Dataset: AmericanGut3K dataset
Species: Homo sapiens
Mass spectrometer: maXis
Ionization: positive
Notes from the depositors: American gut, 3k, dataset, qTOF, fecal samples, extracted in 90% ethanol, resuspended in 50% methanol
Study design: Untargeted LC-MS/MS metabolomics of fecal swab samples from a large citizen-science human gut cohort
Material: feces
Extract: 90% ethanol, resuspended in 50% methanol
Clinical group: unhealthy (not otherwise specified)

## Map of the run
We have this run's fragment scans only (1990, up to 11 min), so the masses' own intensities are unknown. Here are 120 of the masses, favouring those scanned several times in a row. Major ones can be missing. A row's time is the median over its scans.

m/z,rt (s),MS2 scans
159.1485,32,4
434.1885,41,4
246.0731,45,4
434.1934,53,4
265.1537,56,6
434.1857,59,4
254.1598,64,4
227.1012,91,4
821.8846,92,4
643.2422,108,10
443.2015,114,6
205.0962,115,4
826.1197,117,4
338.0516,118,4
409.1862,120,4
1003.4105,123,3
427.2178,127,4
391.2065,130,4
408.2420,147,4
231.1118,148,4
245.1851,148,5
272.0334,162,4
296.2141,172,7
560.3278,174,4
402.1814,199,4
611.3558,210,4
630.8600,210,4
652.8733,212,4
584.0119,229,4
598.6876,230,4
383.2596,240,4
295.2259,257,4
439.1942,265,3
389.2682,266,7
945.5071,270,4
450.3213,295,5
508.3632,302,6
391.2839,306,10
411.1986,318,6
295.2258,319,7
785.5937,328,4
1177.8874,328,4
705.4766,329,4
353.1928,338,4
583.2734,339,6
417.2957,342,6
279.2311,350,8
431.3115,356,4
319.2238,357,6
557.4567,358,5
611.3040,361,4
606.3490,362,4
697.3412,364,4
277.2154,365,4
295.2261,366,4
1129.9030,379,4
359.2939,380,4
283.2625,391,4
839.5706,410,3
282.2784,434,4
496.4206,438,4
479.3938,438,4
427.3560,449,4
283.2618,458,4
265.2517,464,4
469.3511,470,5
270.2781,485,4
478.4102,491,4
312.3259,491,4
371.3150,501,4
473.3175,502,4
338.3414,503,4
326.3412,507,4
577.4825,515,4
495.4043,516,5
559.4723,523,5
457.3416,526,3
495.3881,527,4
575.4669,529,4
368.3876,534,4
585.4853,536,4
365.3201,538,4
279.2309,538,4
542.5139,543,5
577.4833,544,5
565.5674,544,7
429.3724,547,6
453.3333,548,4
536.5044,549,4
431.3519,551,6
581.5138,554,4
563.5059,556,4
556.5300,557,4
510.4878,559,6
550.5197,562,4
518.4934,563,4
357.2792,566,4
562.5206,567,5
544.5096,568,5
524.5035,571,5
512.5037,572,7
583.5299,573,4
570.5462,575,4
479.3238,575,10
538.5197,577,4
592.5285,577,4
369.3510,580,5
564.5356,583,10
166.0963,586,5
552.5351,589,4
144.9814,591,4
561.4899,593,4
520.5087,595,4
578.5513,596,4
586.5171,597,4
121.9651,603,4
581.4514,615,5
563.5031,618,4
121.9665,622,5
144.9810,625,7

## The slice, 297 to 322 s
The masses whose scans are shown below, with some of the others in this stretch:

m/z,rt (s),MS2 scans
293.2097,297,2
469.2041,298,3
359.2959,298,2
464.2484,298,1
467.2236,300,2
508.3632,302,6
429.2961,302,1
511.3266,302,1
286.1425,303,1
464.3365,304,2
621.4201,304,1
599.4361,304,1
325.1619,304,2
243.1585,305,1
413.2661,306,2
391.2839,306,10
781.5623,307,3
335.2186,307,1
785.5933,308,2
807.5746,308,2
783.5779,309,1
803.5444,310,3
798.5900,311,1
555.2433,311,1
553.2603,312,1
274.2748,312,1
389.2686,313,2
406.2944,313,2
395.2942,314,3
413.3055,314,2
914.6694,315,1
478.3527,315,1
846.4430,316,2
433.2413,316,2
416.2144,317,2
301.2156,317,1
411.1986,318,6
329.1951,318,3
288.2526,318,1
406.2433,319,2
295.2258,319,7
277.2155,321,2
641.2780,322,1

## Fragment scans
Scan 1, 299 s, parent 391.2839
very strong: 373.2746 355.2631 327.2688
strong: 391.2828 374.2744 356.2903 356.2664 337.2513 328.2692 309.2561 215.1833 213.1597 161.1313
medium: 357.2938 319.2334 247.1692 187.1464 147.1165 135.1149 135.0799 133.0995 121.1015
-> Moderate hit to 12-Ketolithocholic acid, O=C1CC2C(CCC3CC(O)CCC32C)C2CCC(C(C)CCC(=O)O)C12C; C24H38O4 as [M+H]+. The formula is firmer than the structure. Compound class: Lipids and lipid-like molecules > Steroids and steroid derivatives.
Annotated peaks: 121.1015 = C9H13+; 133.0995 = C10H13+; 135.1149 = C10H15+; 147.1165 = C11H15+; 161.1313 = C12H17+; 187.1464 = C14H19+; 247.1692 = C16H23O2+; 309.2561 = C23H33+; 327.2688 = C23H35O+; 337.2513 = C24H33O+; 355.2631 = C24H35O2+; 373.2746 = C24H37O3+; 391.2828 = C24H39O4+ precursor

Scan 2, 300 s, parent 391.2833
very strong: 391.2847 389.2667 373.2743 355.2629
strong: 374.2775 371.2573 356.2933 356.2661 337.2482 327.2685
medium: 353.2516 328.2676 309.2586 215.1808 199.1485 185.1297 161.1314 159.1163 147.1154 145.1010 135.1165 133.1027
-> The ion is C24H39O4+. Confidence 1.00. Likely class: Steroids and steroid derivatives.
Annotated peaks: 135.1165 = C10H15+; 145.1010 = C11H13+; 147.1154 = C11H15+; 159.1163 = C12H15+; 161.1314 = C12H17+; 199.1485 = C15H19+; 327.2685 = C23H35O+; 337.2482 = C24H33O+; 355.2629 = C24H35O2+; 373.2743 = C24H37O3+; 391.2847 = C24H39O4+ precursor

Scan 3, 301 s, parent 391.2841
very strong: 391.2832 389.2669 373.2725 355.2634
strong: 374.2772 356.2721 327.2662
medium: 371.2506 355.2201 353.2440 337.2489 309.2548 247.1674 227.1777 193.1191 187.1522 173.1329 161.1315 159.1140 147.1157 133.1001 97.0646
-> The ion is C24H39O4+. Confidence 1.00. Likely class: Steroids and steroid derivatives.
Annotated peaks: 97.0646 = C6H9O+; 133.1001 = C10H13+; 147.1157 = C11H15+; 161.1315 = C12H17+; 227.1777 = C17H23+; 247.1674 = C16H23O2+; 309.2548 = C23H33+; 327.2662 = C23H35O+; 337.2489 = C24H33O+; 355.2634 = C24H35O2+; 373.2725 = C24H37O3+; 391.2832 = C24H39O4+ precursor

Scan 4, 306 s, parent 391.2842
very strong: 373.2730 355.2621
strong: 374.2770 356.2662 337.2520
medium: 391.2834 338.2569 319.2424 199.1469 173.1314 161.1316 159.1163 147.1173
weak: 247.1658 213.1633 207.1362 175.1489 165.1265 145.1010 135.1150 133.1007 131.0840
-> The ion is C24H39O4+. Confidence 1.00. Likely class: Steroids and steroid derivatives. May be an in-source fragment.
Annotated peaks: 147.1173 = C11H15+; 159.1163 = C12H15+; 161.1316 = C12H17+; 173.1314 = C13H17+; 199.1469 = C15H19+; 319.2424 = C24H31+; 337.2520 = C24H33O+; 355.2621 = C24H35O2+; 373.2730 = C24H37O3+; 391.2834 = C24H39O4+ precursor

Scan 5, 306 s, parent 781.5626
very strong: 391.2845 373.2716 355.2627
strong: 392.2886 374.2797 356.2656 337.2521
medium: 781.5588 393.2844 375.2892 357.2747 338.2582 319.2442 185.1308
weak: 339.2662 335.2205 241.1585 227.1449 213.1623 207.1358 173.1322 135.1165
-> Elutes with scan 1, and the two masses fit one molecule, C24H38O4, as [M+H]+ there and [2M+H]+ here. The ion is then C48H77O8+.
Annotated peaks: 185.1308 = C14H17+; 319.2442 = C17H35O5+; 337.2521 = C24H33O+; 355.2627 = C24H35O2+; 357.2747 = C24H37O2+; 373.2716 = C24H37O3+; 375.2892 = C24H39O3+; 391.2845 = C24H39O4+; 393.2844 = C20H41O7+; 781.5588 = C48H77O8+ precursor

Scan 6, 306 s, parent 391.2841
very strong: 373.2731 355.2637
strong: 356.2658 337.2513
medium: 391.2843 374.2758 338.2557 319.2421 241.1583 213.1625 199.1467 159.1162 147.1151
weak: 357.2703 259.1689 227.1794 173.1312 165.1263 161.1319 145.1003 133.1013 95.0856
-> The ion is C24H39O4+. Confidence 1.00. Likely class: Steroids and steroid derivatives. May be an in-source fragment.
Annotated peaks: 147.1151 = C11H15+; 159.1162 = C12H15+; 199.1467 = C15H19+; 213.1625 = C16H21+; 319.2421 = C24H31+; 337.2513 = C24H33O+; 355.2637 = C24H35O2+; 373.2731 = C24H37O3+; 391.2843 = C24H39O4+ precursor

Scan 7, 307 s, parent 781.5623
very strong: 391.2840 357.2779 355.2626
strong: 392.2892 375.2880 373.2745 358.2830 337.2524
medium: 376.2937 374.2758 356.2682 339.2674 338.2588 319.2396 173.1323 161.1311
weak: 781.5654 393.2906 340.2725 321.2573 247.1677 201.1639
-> Comes out with scan 1, and together they fit one molecule, C24H38O4, as [M+H]+ there and [2M+H]+ here. So this ion is probably C48H77O8+.
Annotated peaks: 161.1311 = C12H17+; 173.1323 = C13H17+; 319.2396 = C24H31+; 337.2524 = C24H33O+; 339.2674 = C24H35O+; 355.2626 = C24H35O2+; 357.2779 = C24H37O2+; 373.2745 = C24H37O3+; 375.2880 = C24H39O3+; 391.2840 = C24H39O4+; 781.5654 = C48H77O8+ precursor

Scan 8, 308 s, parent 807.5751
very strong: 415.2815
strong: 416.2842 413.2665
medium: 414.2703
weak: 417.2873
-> The ion is C48H80NaO8+. Confidence 1.00. Likely class: Steroids and steroid derivatives.

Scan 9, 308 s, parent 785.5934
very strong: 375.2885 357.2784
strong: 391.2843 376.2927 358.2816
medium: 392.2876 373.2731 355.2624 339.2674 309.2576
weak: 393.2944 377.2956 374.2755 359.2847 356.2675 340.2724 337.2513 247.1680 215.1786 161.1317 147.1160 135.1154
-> The ion is C48H81O8+. Confidence 1.00. Likely class: Steroids and steroid derivatives.
Annotated peaks: 309.2576 = C23H33+; 339.2674 = C24H35O+; 355.2624 = C24H35O2+; 357.2784 = C24H37O2+; 373.2731 = C24H37O3+; 375.2885 = C24H39O3+; 391.2843 = C24H39O4+

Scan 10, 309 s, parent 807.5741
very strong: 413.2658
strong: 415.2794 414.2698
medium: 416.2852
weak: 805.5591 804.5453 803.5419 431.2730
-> The ion is C48H80NaO8+. Confidence 0.96. Likely class: Steroids and steroid derivatives.
Ranked candidates for C24H40O4 [2M+Na]+: ChenoDeoxyCholic acid, CC(CCC(=O)O)C1CCC2C3C(O)CC4CC(O)CCC4(C)C3CCC12C: 0.12; Hyodeoxycholic acid, CC(CCC(=O)O)C1CCC2C3CC(O)C4CC(O)CCC4(C)C3CCC12C: 0.09; CC(CCC(=O)O)C1CCC2C3CCC4CC(O)CCC4(C)C3C(O)CC12C: 0.07; Isodeoxycholic acid, CC(CCC(=O)O)C1CCC2C3C(O)CC4CCCCC4(C)C3CC(O)C12C: 0.03; none of these: 0.69

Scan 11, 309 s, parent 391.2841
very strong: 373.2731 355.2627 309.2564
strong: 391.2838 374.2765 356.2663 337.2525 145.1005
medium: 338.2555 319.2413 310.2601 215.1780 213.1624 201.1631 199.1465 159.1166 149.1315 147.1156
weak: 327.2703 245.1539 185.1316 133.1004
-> 12-Ketolithocholic acid, C24H38O4, [M+H]+, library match (level 2). SMILES CC(CCC(=O)O)C1CCC2C3CCC4CC(O)CCC4(C)C3CC(=O)C12C Isomers are not excluded. (Lipids and lipid-like molecules > Steroids and steroid derivatives).
Annotated peaks: 145.1005 = C11H13+; 149.1315 = C11H17+; 199.1465 = C15H19+; 201.1631 = C15H21+; 213.1624 = C16H21+; 215.1780 = C16H23+; 245.1539 = C16H21O2+; 309.2564 = C23H33+; 319.2413 = C24H31+; 337.2525 = C24H33O+; 355.2627 = C24H35O2+; 373.2731 = C24H37O3+; 391.2838 = C24H39O4+ precursor

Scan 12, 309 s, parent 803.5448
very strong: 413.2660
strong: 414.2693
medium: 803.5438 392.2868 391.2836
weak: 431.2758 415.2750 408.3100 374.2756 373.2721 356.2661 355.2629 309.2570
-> Appears at about the same time as scan 11, and the two masses fit one molecule, C24H38O4, as [M+H]+ there and [2M+Na]+ here. The ion is then C48H76NaO8+.
Annotated peaks: 391.2836 = C24H39O4+; 803.5438 = C48H76NaO8+ precursor

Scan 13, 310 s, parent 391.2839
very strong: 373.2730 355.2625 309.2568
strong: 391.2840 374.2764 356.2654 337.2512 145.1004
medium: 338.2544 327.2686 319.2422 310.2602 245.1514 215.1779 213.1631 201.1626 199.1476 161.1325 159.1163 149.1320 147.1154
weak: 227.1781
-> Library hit: 12-Ketolithocholic acid; C24H38O4; [M+H]+; CC(CCC(=O)O)C1CCC2C3CCC4CC(O)CCC4(C)C3CC(=O)C12C. Class: Steroids and steroid derivatives.
Annotated peaks: 145.1004 = C11H13+; 149.1320 = C11H17+; 161.1325 = C12H17+; 199.1476 = C15H19+; 201.1626 = C15H21+; 213.1631 = C16H21+; 215.1779 = C16H23+; 227.1781 = C17H23+; 245.1514 = C16H21O2+; 309.2568 = C23H33+; 319.2422 = C24H31+; 327.2686 = C23H35O+; 337.2512 = C24H33O+; 355.2625 = C24H35O2+; 373.2730 = C24H37O3+; 391.2840 = C24H39O4+ precursor

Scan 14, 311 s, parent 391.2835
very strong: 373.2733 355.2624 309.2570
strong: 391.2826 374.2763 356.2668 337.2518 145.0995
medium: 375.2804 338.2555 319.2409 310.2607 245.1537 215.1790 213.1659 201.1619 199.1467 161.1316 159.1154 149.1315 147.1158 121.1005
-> C24H38O4, seen as [M+H]+. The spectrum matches 12-Ketolithocholic acid, CC(CCC(=O)O)C1CCC2C3CCC4CC(O)CCC4(C)C3CC(=O)C12C (MSI level 2). (Lipids and lipid-like molecules / Steroids and steroid derivatives).
Annotated peaks: 145.0995 = C11H13+; 149.1315 = C11H17+; 161.1316 = C12H17+; 199.1467 = C15H19+; 201.1619 = C15H21+; 215.1790 = C16H23+; 245.1537 = C16H21O2+; 309.2570 = C23H33+; 319.2409 = C24H31+; 337.2518 = C24H33O+; 355.2624 = C24H35O2+; 373.2733 = C24H37O3+; 391.2826 = C24H39O4+ precursor

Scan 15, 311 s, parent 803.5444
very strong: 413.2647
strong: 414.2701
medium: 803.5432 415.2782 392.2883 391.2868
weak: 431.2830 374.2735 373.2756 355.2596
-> Elutes with scan 11, and the two masses fit one molecule, C24H38O4, as [M+H]+ there and [2M+Na]+ here. The ion is then C48H76NaO8+.
Annotated peaks: 415.2782 = C24H40NaO4+; 803.5432 = C48H76NaO8+ precursor

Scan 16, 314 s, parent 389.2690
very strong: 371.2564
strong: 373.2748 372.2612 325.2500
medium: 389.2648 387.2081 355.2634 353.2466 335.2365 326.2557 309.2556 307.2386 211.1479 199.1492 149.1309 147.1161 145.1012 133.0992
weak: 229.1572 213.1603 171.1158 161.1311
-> The ion is C24H37O4+. Confidence 1.00. Likely class: Steroids and steroid derivatives.
Annotated peaks: 133.0992 = C10H13+; 145.1012 = C11H13+; 147.1161 = C11H15+; 149.1309 = C11H17+; 211.1479 = C16H19+; 307.2386 = C23H31+; 309.2556 = C23H33+; 325.2500 = C23H33O+; 335.2365 = C24H31O+; 353.2466 = C24H33O2+; 371.2564 = C24H35O3+; 389.2648 = C24H37O4+ precursor

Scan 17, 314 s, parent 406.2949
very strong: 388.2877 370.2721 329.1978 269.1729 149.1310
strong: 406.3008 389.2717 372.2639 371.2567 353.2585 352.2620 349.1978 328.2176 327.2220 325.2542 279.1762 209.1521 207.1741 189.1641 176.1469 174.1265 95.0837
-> The ion is C24H40NO4+. Confidence 0.97.
Ranked candidates for C24H39NO4 [M+H]+: CC(CCC(=O)O)C1CCC2C3CCC4CC(O)CCC4(C)C3CC(=O)NC12C: 0.22; CC(CCC(=O)O)C1CCC2C3C(=NO)CC4CC(O)CCC4(C)C3CCC12C: 0.20; none of these: 0.58
Annotated peaks: 95.0837 = C7H11+; 149.1310 = C11H17+; 174.1265 = C12H16N+; 189.1641 = C14H21+; 207.1741 = C14H23O+; 209.1521 = C13H21O2+; 269.1729 = C15H25O4+; 352.2620 = C24H34NO+; 370.2721 = C24H36NO2+; 371.2567 = C24H35O3+

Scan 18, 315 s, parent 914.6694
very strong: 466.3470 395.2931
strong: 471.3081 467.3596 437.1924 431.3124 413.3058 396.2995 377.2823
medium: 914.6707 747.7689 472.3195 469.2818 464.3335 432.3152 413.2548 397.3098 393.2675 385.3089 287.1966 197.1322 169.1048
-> Likely formula C27H44O5 ([2M+NH4]+, ion C54H92NO10+). Another ion of the same compound would help confirm this. Confidence 0.73.
Annotated peaks: 197.1322 = C15H17+; 287.1966 = C19H27O2+; 377.2823 = C27H37O+; 385.3089 = C26H41O2+; 395.2931 = C27H39O2+; 397.3098 = C27H41O2+; 431.3124 = C27H43O4+; 437.1924 = C26H29O6+; 464.3335 = C27H46NO5+; 471.3081 = C29H43O5+; 472.3195 = C32H42NO2+; 914.6707 = C54H92NO10+ precursor

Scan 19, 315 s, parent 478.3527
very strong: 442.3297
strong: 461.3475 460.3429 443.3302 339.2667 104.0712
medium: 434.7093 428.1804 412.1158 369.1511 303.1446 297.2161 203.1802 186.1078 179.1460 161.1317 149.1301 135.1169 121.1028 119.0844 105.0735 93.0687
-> The ion is C28H48NO5+. Confidence 0.99. Likely class: Steroids and steroid derivatives.
Annotated peaks: 93.0687 = C7H9+; 104.0712 = C4H10NO2+; 119.0844 = C9H11+; 135.1169 = C10H15+; 161.1317 = C12H17+; 442.3297 = C28H44NO3+; 460.3429 = C28H46NO4+

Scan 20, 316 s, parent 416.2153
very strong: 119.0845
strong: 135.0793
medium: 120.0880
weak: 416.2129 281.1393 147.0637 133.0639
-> By mass alone: 119.0845 C9H11+. Ranked ion formulas (unconfirmed): C22H30N3O5+ 0.13. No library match.

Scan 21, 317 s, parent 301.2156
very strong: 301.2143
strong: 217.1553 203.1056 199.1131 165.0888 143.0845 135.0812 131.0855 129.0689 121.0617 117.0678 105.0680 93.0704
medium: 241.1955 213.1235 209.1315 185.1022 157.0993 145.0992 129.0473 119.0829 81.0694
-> By mass alone: 143.0845 C11H11+, 131.0855 C10H11+, 129.0689 C10H9+, 93.0704 C7H9+, 81.0694 C6H9+. Formula: undetermined. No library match.

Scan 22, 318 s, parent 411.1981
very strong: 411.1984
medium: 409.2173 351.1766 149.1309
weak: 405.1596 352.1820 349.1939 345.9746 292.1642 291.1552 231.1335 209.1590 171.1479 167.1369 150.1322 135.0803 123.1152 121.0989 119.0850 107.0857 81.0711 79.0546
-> Likely formula C19H32O8 ([M+Na]+, ion C19H32NaO8+). Confidence 0.96. Likely class: Carboxylic acids and derivatives.
Annotated peaks: 79.0546 = C6H7+; 107.0857 = C8H11+; 119.0850 = C9H11+; 123.1152 = C9H15+; 135.0803 = C9H11O+; 149.1309 = C11H17+; 231.1335 = C13H20NaO2+; 349.1939 = C18H30NaO5+; 351.1766 = C17H28NaO6+; 411.1984 = C19H32NaO8+ precursor

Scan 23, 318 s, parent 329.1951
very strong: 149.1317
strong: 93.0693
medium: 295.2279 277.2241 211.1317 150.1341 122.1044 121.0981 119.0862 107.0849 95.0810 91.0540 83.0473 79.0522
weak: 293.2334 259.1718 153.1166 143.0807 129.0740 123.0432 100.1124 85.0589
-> Likely formula C17H28O6 ([M+H]+, ion C17H29O6+). A better scan would help confirm this. Confidence 0.75.
Annotated peaks: 83.0473 = C5H7O+; 91.0540 = C7H7+; 93.0693 = C7H9+; 107.0849 = C8H11+; 149.1317 = C11H17+; 211.1317 = C12H19O3+

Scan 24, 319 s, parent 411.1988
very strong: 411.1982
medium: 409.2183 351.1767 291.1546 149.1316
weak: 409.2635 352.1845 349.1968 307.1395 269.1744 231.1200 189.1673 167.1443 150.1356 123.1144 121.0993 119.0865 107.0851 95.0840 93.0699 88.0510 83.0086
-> Likely formula C19H32O8 ([M+Na]+, ion C19H32NaO8+). Confidence 0.97. Likely class: Carboxylic acids and derivatives.
Annotated peaks: 83.0086 = C2H4NaO2+; 93.0699 = C7H9+; 95.0840 = C7H11+; 107.0851 = C8H11+; 149.1316 = C11H17+; 269.1744 = C15H25O4+; 291.1546 = C15H24NaO4+; 307.1395 = C13H23O8+; 349.1968 = C18H30NaO5+; 351.1767 = C17H28NaO6+; 411.1982 = C19H32NaO8+ precursor

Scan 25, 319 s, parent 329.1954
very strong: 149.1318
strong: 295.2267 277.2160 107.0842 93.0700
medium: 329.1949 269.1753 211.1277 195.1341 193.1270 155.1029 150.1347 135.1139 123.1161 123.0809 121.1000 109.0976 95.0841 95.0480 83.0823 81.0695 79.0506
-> Likely formula C17H28O6 ([M+H]+, ion C17H29O6+). A better scan would help confirm this. Confidence 0.75.
Annotated peaks: 81.0695 = C6H9+; 93.0700 = C7H9+; 95.0480 = C6H7O+; 95.0841 = C7H11+; 107.0842 = C8H11+; 121.1000 = C9H13+; 123.0809 = C8H11O+; 123.1161 = C9H15+; 149.1318 = C11H17+; 269.1753 = C15H25O4+; 329.1949 = C17H29O6+ precursor

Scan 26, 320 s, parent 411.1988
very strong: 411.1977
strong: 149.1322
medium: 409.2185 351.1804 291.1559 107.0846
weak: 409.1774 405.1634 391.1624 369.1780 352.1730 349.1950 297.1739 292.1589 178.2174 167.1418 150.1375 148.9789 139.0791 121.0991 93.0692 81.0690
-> Likely formula C19H32O8 ([M+Na]+, ion C19H32NaO8+). Confidence 0.95. Likely class: Carboxylic acids and derivatives.
Annotated peaks: 81.0690 = C6H9+; 93.0692 = C7H9+; 107.0846 = C8H11+; 149.1322 = C11H17+; 167.1418 = C11H19O+; 349.1950 = C18H30NaO5+; 351.1804 = C19H27O6+; 411.1977 = C19H32NaO8+ precursor

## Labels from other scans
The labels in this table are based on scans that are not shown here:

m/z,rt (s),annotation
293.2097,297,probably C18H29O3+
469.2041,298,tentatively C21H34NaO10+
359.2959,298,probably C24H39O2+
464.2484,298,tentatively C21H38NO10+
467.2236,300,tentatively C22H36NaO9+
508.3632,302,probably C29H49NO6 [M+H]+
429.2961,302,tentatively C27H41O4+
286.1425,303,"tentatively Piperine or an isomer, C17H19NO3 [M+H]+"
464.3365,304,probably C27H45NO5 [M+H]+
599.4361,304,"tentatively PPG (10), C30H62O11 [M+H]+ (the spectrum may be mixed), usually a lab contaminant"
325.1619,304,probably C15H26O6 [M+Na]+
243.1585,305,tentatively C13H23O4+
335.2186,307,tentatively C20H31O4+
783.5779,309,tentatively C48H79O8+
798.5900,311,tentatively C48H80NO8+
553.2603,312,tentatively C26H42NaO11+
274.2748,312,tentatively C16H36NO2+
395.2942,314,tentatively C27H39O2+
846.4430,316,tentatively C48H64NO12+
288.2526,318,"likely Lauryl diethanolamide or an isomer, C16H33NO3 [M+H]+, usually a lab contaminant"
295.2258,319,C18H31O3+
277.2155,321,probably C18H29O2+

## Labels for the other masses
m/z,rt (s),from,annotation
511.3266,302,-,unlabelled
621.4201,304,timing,"probably [M+Na]+ of the molecule that gives 599.4361 (tentatively PPG (10)), usually a lab contaminant"
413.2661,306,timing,probably [M+Na]+ of the molecule that gives 391.2839 (putatively 12-Ketolithocholic acid)
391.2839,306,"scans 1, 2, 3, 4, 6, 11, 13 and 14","putatively 12-Ketolithocholic acid, C24H38O4 [M+H]+"
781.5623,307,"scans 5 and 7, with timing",probably [2M+H]+ of the molecule that gives 391.2839 (putatively 12-Ketolithocholic acid)
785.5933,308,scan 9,C48H81O8+
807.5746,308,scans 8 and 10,C48H80NaO8+
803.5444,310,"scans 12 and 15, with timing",probably [2M+Na]+ of the molecule that gives 391.2839 (putatively 12-Ketolithocholic acid)
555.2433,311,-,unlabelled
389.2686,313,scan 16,C24H37O4+
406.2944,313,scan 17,C24H40NO4+
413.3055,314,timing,probably [M+H-2H2O]+ of the molecule that gives 914.6694 (C27H44O5)
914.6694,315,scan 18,probably C27H44O5 [2M+NH4]+
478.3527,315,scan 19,C28H48NO5+
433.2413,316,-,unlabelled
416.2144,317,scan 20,unlabelled
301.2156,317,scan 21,unlabelled
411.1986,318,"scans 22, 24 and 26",probably C19H32O8 [M+Na]+
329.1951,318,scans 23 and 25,probably C17H28O6 [M+H]+
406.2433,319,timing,probably [M+NH4]+ of the molecule that gives 411.1986 (C19H32O8)
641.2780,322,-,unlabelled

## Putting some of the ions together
- At 304 s, 2 masses probably come from one molecule, tentatively PPG (10) (C30H62O11), usually a lab contaminant: 599.4361 [M+H]+ and 621.4201 [M+Na]+.
- At 306 s, 4 masses probably come from one molecule, putatively 12-Ketolithocholic acid (C24H38O4): 391.2839 [M+H]+, 413.2661 [M+Na]+, 781.5623 [2M+H]+ and 803.5444 [2M+Na]+.
- At 315 s, 2 masses probably come from one molecule, C27H44O5: 914.6694 [2M+NH4]+ and 413.3055 [M+H-2H2O]+.
- At 318 s, 2 masses probably come from one molecule, C19H32O8: 411.1986 [M+Na]+ and 406.2433 [M+NH4]+.